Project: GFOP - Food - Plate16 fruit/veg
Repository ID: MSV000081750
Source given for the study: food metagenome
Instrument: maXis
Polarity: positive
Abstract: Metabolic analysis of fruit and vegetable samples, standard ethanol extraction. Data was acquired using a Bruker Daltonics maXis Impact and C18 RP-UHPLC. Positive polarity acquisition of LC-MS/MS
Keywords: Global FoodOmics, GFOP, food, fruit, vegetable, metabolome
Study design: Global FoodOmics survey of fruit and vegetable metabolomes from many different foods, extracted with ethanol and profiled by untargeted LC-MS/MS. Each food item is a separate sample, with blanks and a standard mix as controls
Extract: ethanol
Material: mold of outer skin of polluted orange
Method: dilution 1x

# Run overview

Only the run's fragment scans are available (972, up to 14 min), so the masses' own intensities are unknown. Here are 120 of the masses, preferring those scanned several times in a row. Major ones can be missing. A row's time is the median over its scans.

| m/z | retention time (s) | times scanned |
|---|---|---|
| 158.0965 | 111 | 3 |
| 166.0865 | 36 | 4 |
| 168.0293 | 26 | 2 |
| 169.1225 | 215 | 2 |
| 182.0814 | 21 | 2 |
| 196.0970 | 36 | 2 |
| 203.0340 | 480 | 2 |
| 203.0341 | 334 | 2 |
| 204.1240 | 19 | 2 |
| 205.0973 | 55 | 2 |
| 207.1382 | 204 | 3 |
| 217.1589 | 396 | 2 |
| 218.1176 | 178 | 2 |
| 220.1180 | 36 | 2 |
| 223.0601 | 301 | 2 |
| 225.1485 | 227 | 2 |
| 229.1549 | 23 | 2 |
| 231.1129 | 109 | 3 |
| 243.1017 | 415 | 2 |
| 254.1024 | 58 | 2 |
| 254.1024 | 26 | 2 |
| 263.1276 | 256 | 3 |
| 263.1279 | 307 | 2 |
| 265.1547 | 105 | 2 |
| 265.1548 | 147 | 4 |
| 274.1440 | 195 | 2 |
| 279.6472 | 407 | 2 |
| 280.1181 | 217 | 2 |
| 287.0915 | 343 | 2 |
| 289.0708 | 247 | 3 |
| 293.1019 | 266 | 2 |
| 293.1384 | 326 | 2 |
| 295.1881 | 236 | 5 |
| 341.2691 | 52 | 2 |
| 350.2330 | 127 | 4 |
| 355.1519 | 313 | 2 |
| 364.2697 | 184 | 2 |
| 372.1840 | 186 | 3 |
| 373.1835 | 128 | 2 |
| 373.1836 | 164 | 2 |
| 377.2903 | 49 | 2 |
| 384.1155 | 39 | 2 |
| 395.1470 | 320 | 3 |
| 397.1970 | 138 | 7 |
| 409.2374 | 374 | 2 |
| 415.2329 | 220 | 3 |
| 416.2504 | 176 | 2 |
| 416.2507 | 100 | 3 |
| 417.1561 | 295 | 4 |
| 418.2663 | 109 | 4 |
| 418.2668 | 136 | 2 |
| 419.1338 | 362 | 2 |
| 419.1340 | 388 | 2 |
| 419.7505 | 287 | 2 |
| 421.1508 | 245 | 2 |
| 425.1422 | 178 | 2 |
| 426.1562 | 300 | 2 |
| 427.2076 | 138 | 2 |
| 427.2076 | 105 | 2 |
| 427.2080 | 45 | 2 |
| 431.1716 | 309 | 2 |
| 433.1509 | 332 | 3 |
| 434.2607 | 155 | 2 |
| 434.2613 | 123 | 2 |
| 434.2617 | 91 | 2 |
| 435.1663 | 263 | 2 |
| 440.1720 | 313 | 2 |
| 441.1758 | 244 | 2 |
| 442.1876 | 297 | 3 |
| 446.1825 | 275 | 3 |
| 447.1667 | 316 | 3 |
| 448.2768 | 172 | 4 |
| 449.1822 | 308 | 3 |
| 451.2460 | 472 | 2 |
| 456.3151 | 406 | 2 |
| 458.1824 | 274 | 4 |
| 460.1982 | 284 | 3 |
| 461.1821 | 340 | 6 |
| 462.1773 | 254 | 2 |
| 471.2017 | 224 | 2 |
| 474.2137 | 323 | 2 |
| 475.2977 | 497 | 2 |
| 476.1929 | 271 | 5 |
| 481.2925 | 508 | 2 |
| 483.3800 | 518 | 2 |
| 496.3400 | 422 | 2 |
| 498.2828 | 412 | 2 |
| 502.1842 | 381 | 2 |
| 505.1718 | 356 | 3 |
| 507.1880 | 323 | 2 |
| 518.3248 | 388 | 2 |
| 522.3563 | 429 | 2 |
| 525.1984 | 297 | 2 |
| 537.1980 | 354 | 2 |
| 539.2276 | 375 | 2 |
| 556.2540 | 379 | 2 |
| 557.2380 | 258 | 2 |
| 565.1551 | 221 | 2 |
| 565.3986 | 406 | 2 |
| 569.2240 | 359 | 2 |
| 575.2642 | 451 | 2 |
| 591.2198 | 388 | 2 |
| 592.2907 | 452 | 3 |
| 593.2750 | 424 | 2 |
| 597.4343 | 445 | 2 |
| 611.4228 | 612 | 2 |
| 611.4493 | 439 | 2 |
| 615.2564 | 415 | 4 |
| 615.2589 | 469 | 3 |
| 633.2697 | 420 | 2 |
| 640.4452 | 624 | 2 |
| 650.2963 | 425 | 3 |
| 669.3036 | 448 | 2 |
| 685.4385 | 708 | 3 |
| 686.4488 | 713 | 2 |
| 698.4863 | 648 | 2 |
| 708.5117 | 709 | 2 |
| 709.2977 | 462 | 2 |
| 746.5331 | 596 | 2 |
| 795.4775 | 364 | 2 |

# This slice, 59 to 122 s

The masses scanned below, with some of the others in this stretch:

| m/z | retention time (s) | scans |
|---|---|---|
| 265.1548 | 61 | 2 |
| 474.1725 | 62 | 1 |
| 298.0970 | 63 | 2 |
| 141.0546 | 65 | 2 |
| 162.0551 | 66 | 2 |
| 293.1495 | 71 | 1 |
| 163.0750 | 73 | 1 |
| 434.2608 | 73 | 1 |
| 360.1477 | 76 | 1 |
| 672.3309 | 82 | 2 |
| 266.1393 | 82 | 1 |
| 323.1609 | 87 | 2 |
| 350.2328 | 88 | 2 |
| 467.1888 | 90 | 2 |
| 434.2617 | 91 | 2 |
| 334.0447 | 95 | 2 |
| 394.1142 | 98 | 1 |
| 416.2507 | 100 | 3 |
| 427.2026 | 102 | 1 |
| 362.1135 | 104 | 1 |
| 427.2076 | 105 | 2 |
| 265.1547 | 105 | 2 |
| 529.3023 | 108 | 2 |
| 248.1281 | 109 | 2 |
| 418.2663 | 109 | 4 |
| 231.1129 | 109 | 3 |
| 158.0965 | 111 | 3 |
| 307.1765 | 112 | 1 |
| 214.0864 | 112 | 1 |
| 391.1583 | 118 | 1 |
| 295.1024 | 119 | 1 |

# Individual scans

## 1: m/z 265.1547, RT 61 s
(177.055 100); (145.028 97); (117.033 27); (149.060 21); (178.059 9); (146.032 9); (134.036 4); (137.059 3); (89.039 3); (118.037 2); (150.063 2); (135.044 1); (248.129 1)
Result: Neutral formula C14H20N2O3 ([M+H]+); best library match Feruloylputrescine, SMILES COc1cc(C=CC(=O)NCCCCN)ccc1O. Stereochemistry is not determined. Belongs to Cinnamic acids and derivatives.
Peaks: 89.039 C7H5+ | 117.033 C8H5O+ | 135.044 C8H7O2+ | 145.028 C9H5O2+ | 149.060 C9H9O2+ (piece *C=Cc1ccc(O)c(OC)c1) | 177.055 C10H9O3+ feruloyl acylium

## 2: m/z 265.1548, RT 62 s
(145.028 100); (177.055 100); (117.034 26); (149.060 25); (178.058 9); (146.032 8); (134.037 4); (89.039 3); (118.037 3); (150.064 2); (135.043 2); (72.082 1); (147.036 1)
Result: Putatively Feruloylputrescine (C14H20N2O3, [M+H]+): COc1cc(C=CC(=O)NCCCCN)ccc1O. (Phenylpropanoids and polyketides > Cinnamic acids and derivatives).
Peaks: 72.082 C4H10N+ (piece *CCCCN) | 89.039 C7H5+ | 117.034 C8H5O+ | 135.043 C8H7O2+ | 145.028 C9H5O2+ | 149.060 C9H9O2+ (piece *C=Cc1ccc(O)c(OC)c1) | 177.055 C10H9O3+ feruloyl acylium

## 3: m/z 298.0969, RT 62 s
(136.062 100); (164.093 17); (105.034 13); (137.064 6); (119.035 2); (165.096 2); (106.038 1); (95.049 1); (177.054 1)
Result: Best structure, with high confidence: 5'-methylthioadenosine, CSCC1OC(n2cnc3c(N)ncnc32)C(O)C1O (C11H15N5O3S, [M+H]+). Confidence 0.91. Class: 5'-deoxyribonucleosides.
Structure candidates for C11H15N5O3S [M+H]+, most likely first: 5'-methylthioadenosine, CSCC1OC(n2cnc3c(N)ncnc32)C(O)C1O 0.91 | something else 0.09
Peaks: 105.034 C7H5O+ | 136.062 C5H6N5+ protonated adenine | 164.093 C7H10N5+

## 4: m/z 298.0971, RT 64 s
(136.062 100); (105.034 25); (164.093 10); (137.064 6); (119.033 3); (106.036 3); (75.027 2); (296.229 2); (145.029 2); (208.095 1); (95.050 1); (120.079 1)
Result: Likely 5'-methylthioadenosine, CSCC1OC(n2cnc3c(N)ncnc32)C(O)C1O (C11H15N5O3S, [M+H]+). Confidence 0.78.
Structure candidates for C11H15N5O3S [M+H]+, most likely first: 5'-methylthioadenosine, CSCC1OC(n2cnc3c(N)ncnc32)C(O)C1O 0.78 | something else 0.22
Peaks: 105.034 C7H5O+ | 136.062 C5H6N5+ protonated adenine | 164.093 C7H10N5+

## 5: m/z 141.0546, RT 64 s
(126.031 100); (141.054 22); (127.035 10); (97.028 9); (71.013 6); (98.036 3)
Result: C7H9O3+; most likely C7H8O3 as [M+H]+. No structure assigned. Confidence 0.99. Class: Pyrans.
Structure candidates for C7H8O3 [M+H]+, most likely first: Ethyl maltol, CCc1occc(=O)c1O 0.47 | 3-Methoxy-2-methyl-4H-pyran-4-one, COc1c(C)occc1=O 0.14 | 3-ethyl-5-hydroxypyran-4-one, CCc1cocc(O)c1=O 0.10 | something else 0.29
Peaks: 71.013 C3H3O2+ | 97.028 C5H5O2+ | 126.031 C6H6O3+• | 141.054 precursor

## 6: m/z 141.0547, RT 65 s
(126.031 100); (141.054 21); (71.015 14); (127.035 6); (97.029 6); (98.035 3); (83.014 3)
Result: C7H9O3+; most likely C7H8O3 as [M+H]+. No structure assigned. Confidence 0.99. Class: Pyrans.
Structure candidates for C7H8O3 [M+H]+, most likely first: Ethyl maltol, CCc1occc(=O)c1O 0.47 | 3-Methoxy-2-methyl-4H-pyran-4-one, COc1c(C)occc1=O 0.14 | 3-ethyl-5-hydroxypyran-4-one, CCc1cocc(O)c1=O 0.10 | something else 0.29
Peaks: 97.029 C5H5O2+ | 126.031 C6H6O3+• | 141.054 precursor

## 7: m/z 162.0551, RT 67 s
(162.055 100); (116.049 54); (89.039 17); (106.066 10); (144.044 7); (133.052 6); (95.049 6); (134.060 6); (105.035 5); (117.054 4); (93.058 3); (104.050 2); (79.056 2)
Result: C9H8NO2+; most likely C9H7NO2 as [M+H]+. No structure assigned. Confidence 0.96. Class: Quinolines and derivatives.
Structure candidates for C9H7NO2 [M+H]+, most likely first: 2,8-Quinolinediol, O=c1ccc2cccc(O)c2[nH]1 0.13 | quinoline-2,6-diol, Oc1ccc2nc(O)ccc2c1 0.04 | Quinoline-4,8-diol, Oc1ccnc2c(O)cccc12 0.04 | something else 0.79
Peaks: 89.039 C7H5+ | 95.049 C6H7O+ | 106.066 C7H8N+ | 116.049 C8H6N+ | 133.052 C8H7NO+• | 134.060 C8H8NO+ | 144.044 C9H6NO+ | 162.055 precursor

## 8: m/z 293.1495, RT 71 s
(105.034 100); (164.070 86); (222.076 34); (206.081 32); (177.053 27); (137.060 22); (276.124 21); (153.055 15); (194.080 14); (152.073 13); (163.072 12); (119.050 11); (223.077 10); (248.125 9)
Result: Tentative composition C15H21N2O4+. Confidence 0.78.
Peaks: 105.034 C7H5O+ | 119.050 C8H7O+ | 137.060 C8H9O2+ | 153.055 C8H9O3+ | 163.072 C5H11N2O4+ | 164.070 C9H10NO2+ | 206.081 C11H12NO3+ | 222.076 C11H12NO4+ | 276.124 C15H18NO4+

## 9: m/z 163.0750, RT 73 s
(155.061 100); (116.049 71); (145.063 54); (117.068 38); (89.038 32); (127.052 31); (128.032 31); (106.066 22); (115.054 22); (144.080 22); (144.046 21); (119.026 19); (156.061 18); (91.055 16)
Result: Tentative composition C10H11O2+.

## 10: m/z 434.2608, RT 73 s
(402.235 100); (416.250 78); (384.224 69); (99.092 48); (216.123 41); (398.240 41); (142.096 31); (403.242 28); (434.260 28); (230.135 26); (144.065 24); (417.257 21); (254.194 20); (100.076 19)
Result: Neutral losses: H2O to 416.250, CH4O to 402.235, 2 H2O to 398.240. By mass alone: 144.065 C6H10NO3+, 100.076 C5H10NO+, 99.092 C5H11N2+. Ranked ion formulas (unconfirmed): C18H36N5O7+, score 0.20.

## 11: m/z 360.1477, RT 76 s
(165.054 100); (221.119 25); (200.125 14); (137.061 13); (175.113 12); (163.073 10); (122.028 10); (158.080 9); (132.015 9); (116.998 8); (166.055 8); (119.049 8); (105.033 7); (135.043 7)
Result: By mass alone: 119.049 C8H7O+, 105.033 C7H5O+.

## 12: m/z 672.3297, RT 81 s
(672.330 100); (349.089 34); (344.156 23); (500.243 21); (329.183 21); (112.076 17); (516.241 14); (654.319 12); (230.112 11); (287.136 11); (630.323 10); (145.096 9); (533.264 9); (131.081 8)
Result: C27H46N9O11+; most likely C27H45N9O11 as [M+H]+. No structure assigned. Confidence 0.84. Class: Carboxylic acids and derivatives.
Structure candidates for C27H45N9O11 [M+H]+, most likely first: CC(=O)NCCCC1NC(=O)CNC(=O)CNC(=O)CNC(=O)C(CCCN(O)C(C)=O)NC(=O)C(CCCN(O)C(C)=O)NC1=O 0.48 | CC(=O)NCCCC1NC(=O)C(CCCN(O)C(C)=O)NC(=O)C(CCCN(O)C(C)=O)NC(=O)CNC(=O)CNC(=O)CNC1=O (in silico) 0.04 | something else 0.48
Peaks: 112.076 C6H10NO+ | 131.081 C5H11N2O2+ | 230.112 C7H14N6O3+• | 344.156 C13H22N5O6+ | 349.089 C13H13N6O6+ | 500.243 C15H34N9O10+ | 516.241 C20H34N7O9+ | 654.319 C27H44N9O10+ | 672.330 precursor

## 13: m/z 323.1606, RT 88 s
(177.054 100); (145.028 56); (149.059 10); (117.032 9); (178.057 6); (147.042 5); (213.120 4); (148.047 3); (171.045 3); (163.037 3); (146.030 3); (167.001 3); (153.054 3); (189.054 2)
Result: C16H23N2O5+; most likely C16H22N2O5 as [M+H]+. No structure assigned. Confidence 0.98. Class: Cinnamic acids and derivatives.
Structure candidates for C16H22N2O5 [M+H]+, most likely first: Feruloyl lysine, COc1cc(C=CC(=O)NCCCCC(N)C(=O)O)ccc1O (in silico) 0.12 | COc1cc(C=CC(=O)NC(CCCCN)C(=O)O)ccc1O (in silico) 0.03 | something else 0.85
Peaks: 145.028 C9H5O2+ | 149.059 C9H9O2+ | 177.054 C10H9O3+

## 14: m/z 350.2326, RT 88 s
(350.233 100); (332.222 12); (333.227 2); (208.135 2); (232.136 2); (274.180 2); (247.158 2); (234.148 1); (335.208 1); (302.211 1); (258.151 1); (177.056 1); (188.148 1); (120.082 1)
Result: The ion is C20H32NO4+. Confidence 0.94.
Peaks: 274.180 C17H24NO2+ | 302.211 C19H28NO2+ | 332.222 C20H30NO3+ | 335.208 C19H29NO4+• | 350.233 precursor

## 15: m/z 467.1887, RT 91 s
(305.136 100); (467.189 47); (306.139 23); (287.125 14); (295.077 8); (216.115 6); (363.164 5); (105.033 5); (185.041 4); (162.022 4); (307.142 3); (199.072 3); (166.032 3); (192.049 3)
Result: C21H32NaO10+; most likely C21H32O10 as [M+Na]+. No structure assigned. Confidence 0.95.
Peaks: 105.033 C7H5O+ | 287.125 C15H20NaO4+ | 305.136 C15H22NaO5+ | 363.164 C16H27O9+ | 467.189 precursor

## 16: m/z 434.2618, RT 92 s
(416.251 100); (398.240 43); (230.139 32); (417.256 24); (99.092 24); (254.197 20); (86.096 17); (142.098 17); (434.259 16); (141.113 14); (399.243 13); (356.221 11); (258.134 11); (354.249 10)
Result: Tentative composition C18H36N5O7+. Confidence 0.53.
Peaks: 86.096 C5H12N+ | 99.092 C5H11N2+ | 141.113 C6H13N4+ | 142.098 C6H12N3O+ | 230.139 C11H20NO4+ | 254.197 C12H24N5O+ | 258.134 C12H20NO5+ | 398.240 C18H32N5O5+ | 416.251 C18H34N5O6+ | 434.259 precursor

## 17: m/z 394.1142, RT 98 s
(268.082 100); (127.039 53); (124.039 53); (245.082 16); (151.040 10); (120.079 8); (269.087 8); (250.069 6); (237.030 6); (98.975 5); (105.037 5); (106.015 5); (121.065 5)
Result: C18H20NO9+; most likely C18H19NO9 as [M+H]+. No structure assigned. Confidence 0.96.
Structure candidates for C18H19NO9 [M+H]+, most likely first: Cc1occc(=O)c1OC1OC(COC(=O)c2cccnc2)C(O)C(O)C1O (in silico) 0.23 | something else 0.77
Peaks: 121.065 C8H9O+ | 124.039 C6H6NO2+ | 127.039 C6H7O3+ | 151.040 C8H7O3+ | 245.082 C14H13O4+ | 268.082 C12H14NO6+

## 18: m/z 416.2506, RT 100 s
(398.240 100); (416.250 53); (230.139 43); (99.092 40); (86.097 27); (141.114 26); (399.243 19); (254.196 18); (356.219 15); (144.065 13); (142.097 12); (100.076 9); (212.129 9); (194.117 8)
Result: Tentative composition C18H34N5O6+. Confidence 0.54.
Peaks: 86.097 C5H12N+ | 99.092 C5H11N2+ | 100.076 C5H10NO+ | 141.114 C6H13N4+ | 142.097 C6H12N3O+ | 144.065 C6H10NO3+ | 194.117 C11H16NO2+ | 230.139 C11H20NO4+ | 356.219 C17H30N3O5+ | 398.240 C18H32N5O5+ | 416.250 precursor

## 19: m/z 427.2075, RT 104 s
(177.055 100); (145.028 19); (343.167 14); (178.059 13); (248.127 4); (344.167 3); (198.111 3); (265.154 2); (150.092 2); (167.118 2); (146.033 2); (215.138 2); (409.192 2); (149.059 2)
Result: C20H31N2O8+; most likely C20H30N2O8 as [M+H]+. No structure assigned. Confidence 0.95. Class: Cinnamic acids and derivatives.
Structure candidates for C20H30N2O8 [M+H]+, most likely first: COc1cc(C=CC(=O)NCCCCNCC(=O)C(O)C(O)C(O)CO)ccc1O (in silico) 0.21 | something else 0.79
Peaks: 145.028 C9H5O2+ | 177.055 C10H9O3+

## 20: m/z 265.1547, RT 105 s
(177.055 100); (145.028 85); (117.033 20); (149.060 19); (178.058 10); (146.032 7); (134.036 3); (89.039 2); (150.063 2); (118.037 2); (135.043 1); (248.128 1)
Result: Putatively Feruloylputrescine (C14H20N2O3, [M+H]+): COc1cc(C=CC(=O)NCCCCN)ccc1O No standard was run, so an isomer is possible. Compound class: Phenylpropanoids and polyketides / Cinnamic acids and derivatives.
Peaks: 89.039 C7H5+ | 117.033 C8H5O+ | 135.043 C8H7O2+ | 145.028 C9H5O2+ | 149.060 C9H9O2+ (piece *C=Cc1ccc(O)c(OC)c1) | 177.055 C10H9O3+ feruloyl acylium | 248.128 C14H18NO3+

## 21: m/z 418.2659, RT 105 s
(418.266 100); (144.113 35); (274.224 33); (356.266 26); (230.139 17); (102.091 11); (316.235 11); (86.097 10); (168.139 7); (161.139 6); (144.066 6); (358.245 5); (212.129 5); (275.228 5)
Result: Neutral losses: C2H4O2 to 358.245. Ranked ion formulas (unconfirmed): C18H36N5O6+, score 0.84. Top candidate: [M+H]+ of C18H35N5O6. Assuming C18H36N5O6+: fragment formulas: 358.245 C16H32N5O4+, 356.266 C17H34N5O3+, 316.235 C14H30N5O3+, 274.224 C12H28N5O2+, 230.139 C11H20NO4+, 212.129 C11H18NO3+, 168.139 C10H18NO+, 161.139 C6H17N4O+, 144.113 C6H14N3O+, 144.066 C6H10NO3+, 102.091 C5H12NO+, 86.097 C5H12N+.

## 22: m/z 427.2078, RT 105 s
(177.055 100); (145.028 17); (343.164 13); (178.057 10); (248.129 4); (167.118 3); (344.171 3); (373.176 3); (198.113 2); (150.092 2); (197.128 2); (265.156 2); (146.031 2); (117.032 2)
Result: C20H31N2O8+; most likely C20H30N2O8 as [M+H]+. No structure assigned. Confidence 0.95. Class: Cinnamic acids and derivatives.
Structure candidates for C20H30N2O8 [M+H]+, most likely first: COc1cc(C=CC(=O)NCCCCNCC(=O)C(O)C(O)C(O)CO)ccc1O (in silico) 0.21 | something else 0.79
Peaks: 145.028 C9H5O2+ | 177.055 C10H9O3+ | 343.164 C19H23N2O4+

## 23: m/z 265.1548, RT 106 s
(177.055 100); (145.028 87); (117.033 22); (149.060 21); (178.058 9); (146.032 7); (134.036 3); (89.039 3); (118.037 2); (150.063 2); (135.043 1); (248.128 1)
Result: Level 2: Feruloylputrescine | C14H20N2O3 | [M+H]+ | COc1cc(C=CC(=O)NCCCCN)ccc1O. Compound class: Phenylpropanoids and polyketides / Cinnamic acids and derivatives.
Peaks: 89.039 C7H5+ | 117.033 C8H5O+ | 135.043 C8H7O2+ | 145.028 C9H5O2+ | 149.060 C9H9O2+ (piece *C=Cc1ccc(O)c(OC)c1) | 177.055 C10H9O3+ feruloyl acylium | 248.128 C14H18NO3+

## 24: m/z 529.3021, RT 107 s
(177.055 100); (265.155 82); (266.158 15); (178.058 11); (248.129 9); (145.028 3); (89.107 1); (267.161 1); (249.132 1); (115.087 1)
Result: Appears at about the same time as scan 20, and the two masses fit one molecule, C14H20N2O3, as [M+H]+ there and [2M+H]+ here. So this ion is probably C28H41N4O6+.
Peaks: 177.055 C10H9O3+ | 248.129 C14H18NO3+ | 265.155 C14H21N2O3+

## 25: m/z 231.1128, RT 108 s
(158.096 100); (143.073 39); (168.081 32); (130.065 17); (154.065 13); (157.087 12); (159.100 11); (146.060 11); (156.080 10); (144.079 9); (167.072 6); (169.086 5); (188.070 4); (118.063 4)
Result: Level 2: Tetrahydroharman-3-carboxylic acid | C13H14N2O2 | [M+H]+ | [nH]1c2c(c3ccccc13)CC(C(=O)O)NC2C. (Alkaloids and derivatives / Harmala alkaloids).
Peaks: 130.065 C9H8N+ indolylmethyl (quinolinium) | 143.073 C10H9N+• | 146.060 C9H8NO+ | 154.065 C11H8N+ | 156.080 C11H10N+ | 158.096 C11H12N+ | 168.081 C12H10N+ | 188.070 C11H10NO2+

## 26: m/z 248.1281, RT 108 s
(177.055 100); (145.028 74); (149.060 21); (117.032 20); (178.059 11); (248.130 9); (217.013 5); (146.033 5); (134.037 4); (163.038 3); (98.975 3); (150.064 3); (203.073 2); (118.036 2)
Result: The ion is C14H18NO3+. Confidence 1.00. Class: Cinnamic acids and derivatives.
Peaks: 145.028 C9H5O2+ | 149.060 C9H9O2+ | 177.055 C10H9O3+ | 248.130 precursor

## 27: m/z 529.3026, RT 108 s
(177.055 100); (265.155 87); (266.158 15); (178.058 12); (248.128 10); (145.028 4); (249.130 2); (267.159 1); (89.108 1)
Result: Appears at about the same time as scan 20, and the two masses fit one molecule, C14H20N2O3, as [M+H]+ there and [2M+H]+ here. So this ion is probably C28H41N4O6+.
Peaks: 145.028 C9H5O2+ | 177.055 C10H9O3+ | 248.128 C14H18NO3+ | 265.155 C14H21N2O3+

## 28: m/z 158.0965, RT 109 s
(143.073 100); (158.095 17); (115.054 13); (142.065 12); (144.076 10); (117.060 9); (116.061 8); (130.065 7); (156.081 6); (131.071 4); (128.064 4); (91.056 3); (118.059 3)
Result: The ion is C11H12N+. May be an in-source fragment. Confidence 1.00.
Peaks: 115.054 C9H7+ | 130.065 C9H8N+ | 142.065 C10H8N+ | 143.073 C10H9N+• | 158.095 precursor

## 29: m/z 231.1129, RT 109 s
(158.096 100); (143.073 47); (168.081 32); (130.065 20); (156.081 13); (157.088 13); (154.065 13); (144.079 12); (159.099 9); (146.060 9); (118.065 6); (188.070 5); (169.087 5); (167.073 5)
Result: Level 2: Tetrahydroharman-3-carboxylic acid | C13H14N2O2 | [M+H]+ | CC1NC(C(=O)O)Cc2c1[nH]c1ccccc21. Belongs to Alkaloids and derivatives > Harmala alkaloids.
Peaks: 118.065 C8H8N+ | 130.065 C9H8N+ indolylmethyl (quinolinium) | 143.073 C10H9N+• | 146.060 C9H8NO+ | 154.065 C11H8N+ | 156.081 C11H10N+ | 157.088 C11H11N+• | 158.096 C11H12N+ | 168.081 C12H10N+ | 188.070 C11H10NO2+

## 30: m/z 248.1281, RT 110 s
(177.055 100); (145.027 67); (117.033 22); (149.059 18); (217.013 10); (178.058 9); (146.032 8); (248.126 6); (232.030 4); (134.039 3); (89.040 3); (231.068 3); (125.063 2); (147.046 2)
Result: The ion is C14H18NO3+. This ion alone may not settle the call. Confidence 0.91.
Peaks: 117.033 C8H5O+ | 149.059 C9H9O2+ | 177.055 C10H9O3+ | 248.126 precursor

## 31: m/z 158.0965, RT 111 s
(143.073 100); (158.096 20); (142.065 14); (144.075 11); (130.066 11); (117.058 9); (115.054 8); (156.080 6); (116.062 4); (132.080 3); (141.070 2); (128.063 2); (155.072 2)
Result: The ion is C11H12N+. May be an in-source fragment. Confidence 1.00.
Peaks: 115.054 C9H7+ | 130.066 C9H8N+ | 142.065 C10H8N+ | 143.073 C10H9N+• | 158.096 precursor

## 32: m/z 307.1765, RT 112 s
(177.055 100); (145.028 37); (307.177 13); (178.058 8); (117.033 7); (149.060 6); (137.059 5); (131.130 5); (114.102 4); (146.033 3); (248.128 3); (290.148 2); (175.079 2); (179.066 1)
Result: Feruloyl agmatine, COc1cc(C=CC(=O)NCCCCNC(=N)N)ccc1O or a close isomer (C15H22N4O3, [M+H]+). Confidence 0.95. Class: Cinnamic acids and derivatives.
Structure candidates for C15H22N4O3 [M+H]+, most likely first: Feruloyl agmatine, COc1cc(C=CC(=O)NCCCCNC(=N)N)ccc1O 0.43 | something else 0.57
Peaks: 114.102 C5H12N3+ | 117.033 C8H5O+ | 131.130 C5H15N4+ | 137.059 C8H9O2+ | 145.028 C9H5O2+ | 149.060 C9H9O2+ | 177.055 C10H9O3+ | 307.177 precursor

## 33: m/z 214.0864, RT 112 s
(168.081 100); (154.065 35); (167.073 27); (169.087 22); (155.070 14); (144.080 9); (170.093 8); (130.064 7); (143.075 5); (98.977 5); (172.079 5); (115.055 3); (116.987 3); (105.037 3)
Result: Appears at about the same time as scan 25, and together they fit one molecule, C13H14N2O2, as [M+H]+ there and [M+H-NH3]+ here. That would make the ion C13H12NO2+.
Peaks: 130.064 C9H8N+ | 154.065 C11H8N+ | 167.073 C12H9N+• | 168.081 C12H10N+

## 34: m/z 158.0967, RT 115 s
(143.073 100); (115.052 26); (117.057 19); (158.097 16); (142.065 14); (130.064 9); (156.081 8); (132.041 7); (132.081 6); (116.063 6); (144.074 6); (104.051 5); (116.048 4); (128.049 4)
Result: C11H12N+; most likely C11H11N as [M+H]+. No structure assigned. Confidence 0.78.
Peaks: 117.057 C8H7N+• | 128.049 C9H6N+ | 132.081 C9H10N+ | 142.065 C10H8N+ | 143.073 C10H9N+• | 158.097 precursor

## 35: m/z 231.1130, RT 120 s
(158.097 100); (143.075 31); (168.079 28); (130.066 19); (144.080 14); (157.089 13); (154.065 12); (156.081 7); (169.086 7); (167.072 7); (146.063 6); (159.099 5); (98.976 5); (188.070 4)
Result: The ion is C13H15N2O2+. This ion alone may not settle the call. Confidence 0.97.
Peaks: 130.066 C9H8N+ | 154.065 C11H8N+ | 156.081 C11H10N+ | 157.089 C11H11N+• | 158.097 C11H12N+ | 188.070 C11H10NO2+

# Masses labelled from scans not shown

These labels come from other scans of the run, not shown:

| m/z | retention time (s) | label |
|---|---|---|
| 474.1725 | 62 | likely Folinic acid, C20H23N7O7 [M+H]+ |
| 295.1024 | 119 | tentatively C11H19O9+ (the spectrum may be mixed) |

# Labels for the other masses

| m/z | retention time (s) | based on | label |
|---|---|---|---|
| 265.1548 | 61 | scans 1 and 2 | putatively Feruloylputrescine, C14H20N2O3 [M+H]+ |
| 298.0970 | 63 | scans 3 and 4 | 5'-methylthioadenosine, C11H15N5O3S [M+H]+ |
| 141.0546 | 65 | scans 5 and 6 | probably C7H8O3 [M+H]+ |
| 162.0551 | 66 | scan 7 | probably C9H7NO2 [M+H]+ |
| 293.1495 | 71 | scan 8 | tentatively C15H21N2O4+ |
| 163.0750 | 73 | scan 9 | tentatively C10H11O2+ |
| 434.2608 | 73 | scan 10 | unlabelled |
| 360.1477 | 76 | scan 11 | unlabelled |
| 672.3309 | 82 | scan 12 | probably C27H45N9O11 [M+H]+ |
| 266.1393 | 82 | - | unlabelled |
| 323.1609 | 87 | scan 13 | probably C16H22N2O5 [M+H]+ |
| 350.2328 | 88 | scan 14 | C20H32NO4+ |
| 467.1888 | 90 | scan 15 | probably C21H32O10 [M+Na]+ |
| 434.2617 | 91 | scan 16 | tentatively C18H36N5O7+ |
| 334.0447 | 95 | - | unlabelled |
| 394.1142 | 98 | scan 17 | probably C18H19NO9 [M+H]+ |
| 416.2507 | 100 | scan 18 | tentatively C18H34N5O6+ |
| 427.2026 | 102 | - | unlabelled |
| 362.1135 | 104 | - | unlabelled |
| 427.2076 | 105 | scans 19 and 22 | probably C20H30N2O8 [M+H]+ |
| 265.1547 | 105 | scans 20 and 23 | putatively Feruloylputrescine, C14H20N2O3 [M+H]+ |
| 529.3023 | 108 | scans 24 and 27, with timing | probably [2M+H]+ of the molecule that gives 265.1547 (putatively Feruloylputrescine) |
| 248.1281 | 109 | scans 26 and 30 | C14H18NO3+ |
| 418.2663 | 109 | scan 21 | unlabelled |
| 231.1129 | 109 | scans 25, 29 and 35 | putatively Tetrahydroharman-3-carboxylic acid, C13H14N2O2 [M+H]+ |
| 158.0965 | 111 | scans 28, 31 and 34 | probably C11H11N [M+H]+ |
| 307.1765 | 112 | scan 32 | Feruloyl agmatine or an isomer, C15H22N4O3 [M+H]+ |
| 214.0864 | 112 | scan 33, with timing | probably [M+H-NH3]+ of the molecule that gives 231.1129 (putatively Tetrahydroharman-3-carboxylic acid) |
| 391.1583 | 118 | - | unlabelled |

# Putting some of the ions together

- At 105 s, 2 masses probably come from one molecule, putatively Feruloylputrescine (C14H20N2O3): 265.1547 [M+H]+ and 529.3023 [2M+H]+.
- At 109 s, 2 masses probably come from one molecule, putatively Tetrahydroharman-3-carboxylic acid (C13H14N2O2): 231.1129 [M+H]+ and 214.0864 [M+H-NH3]+.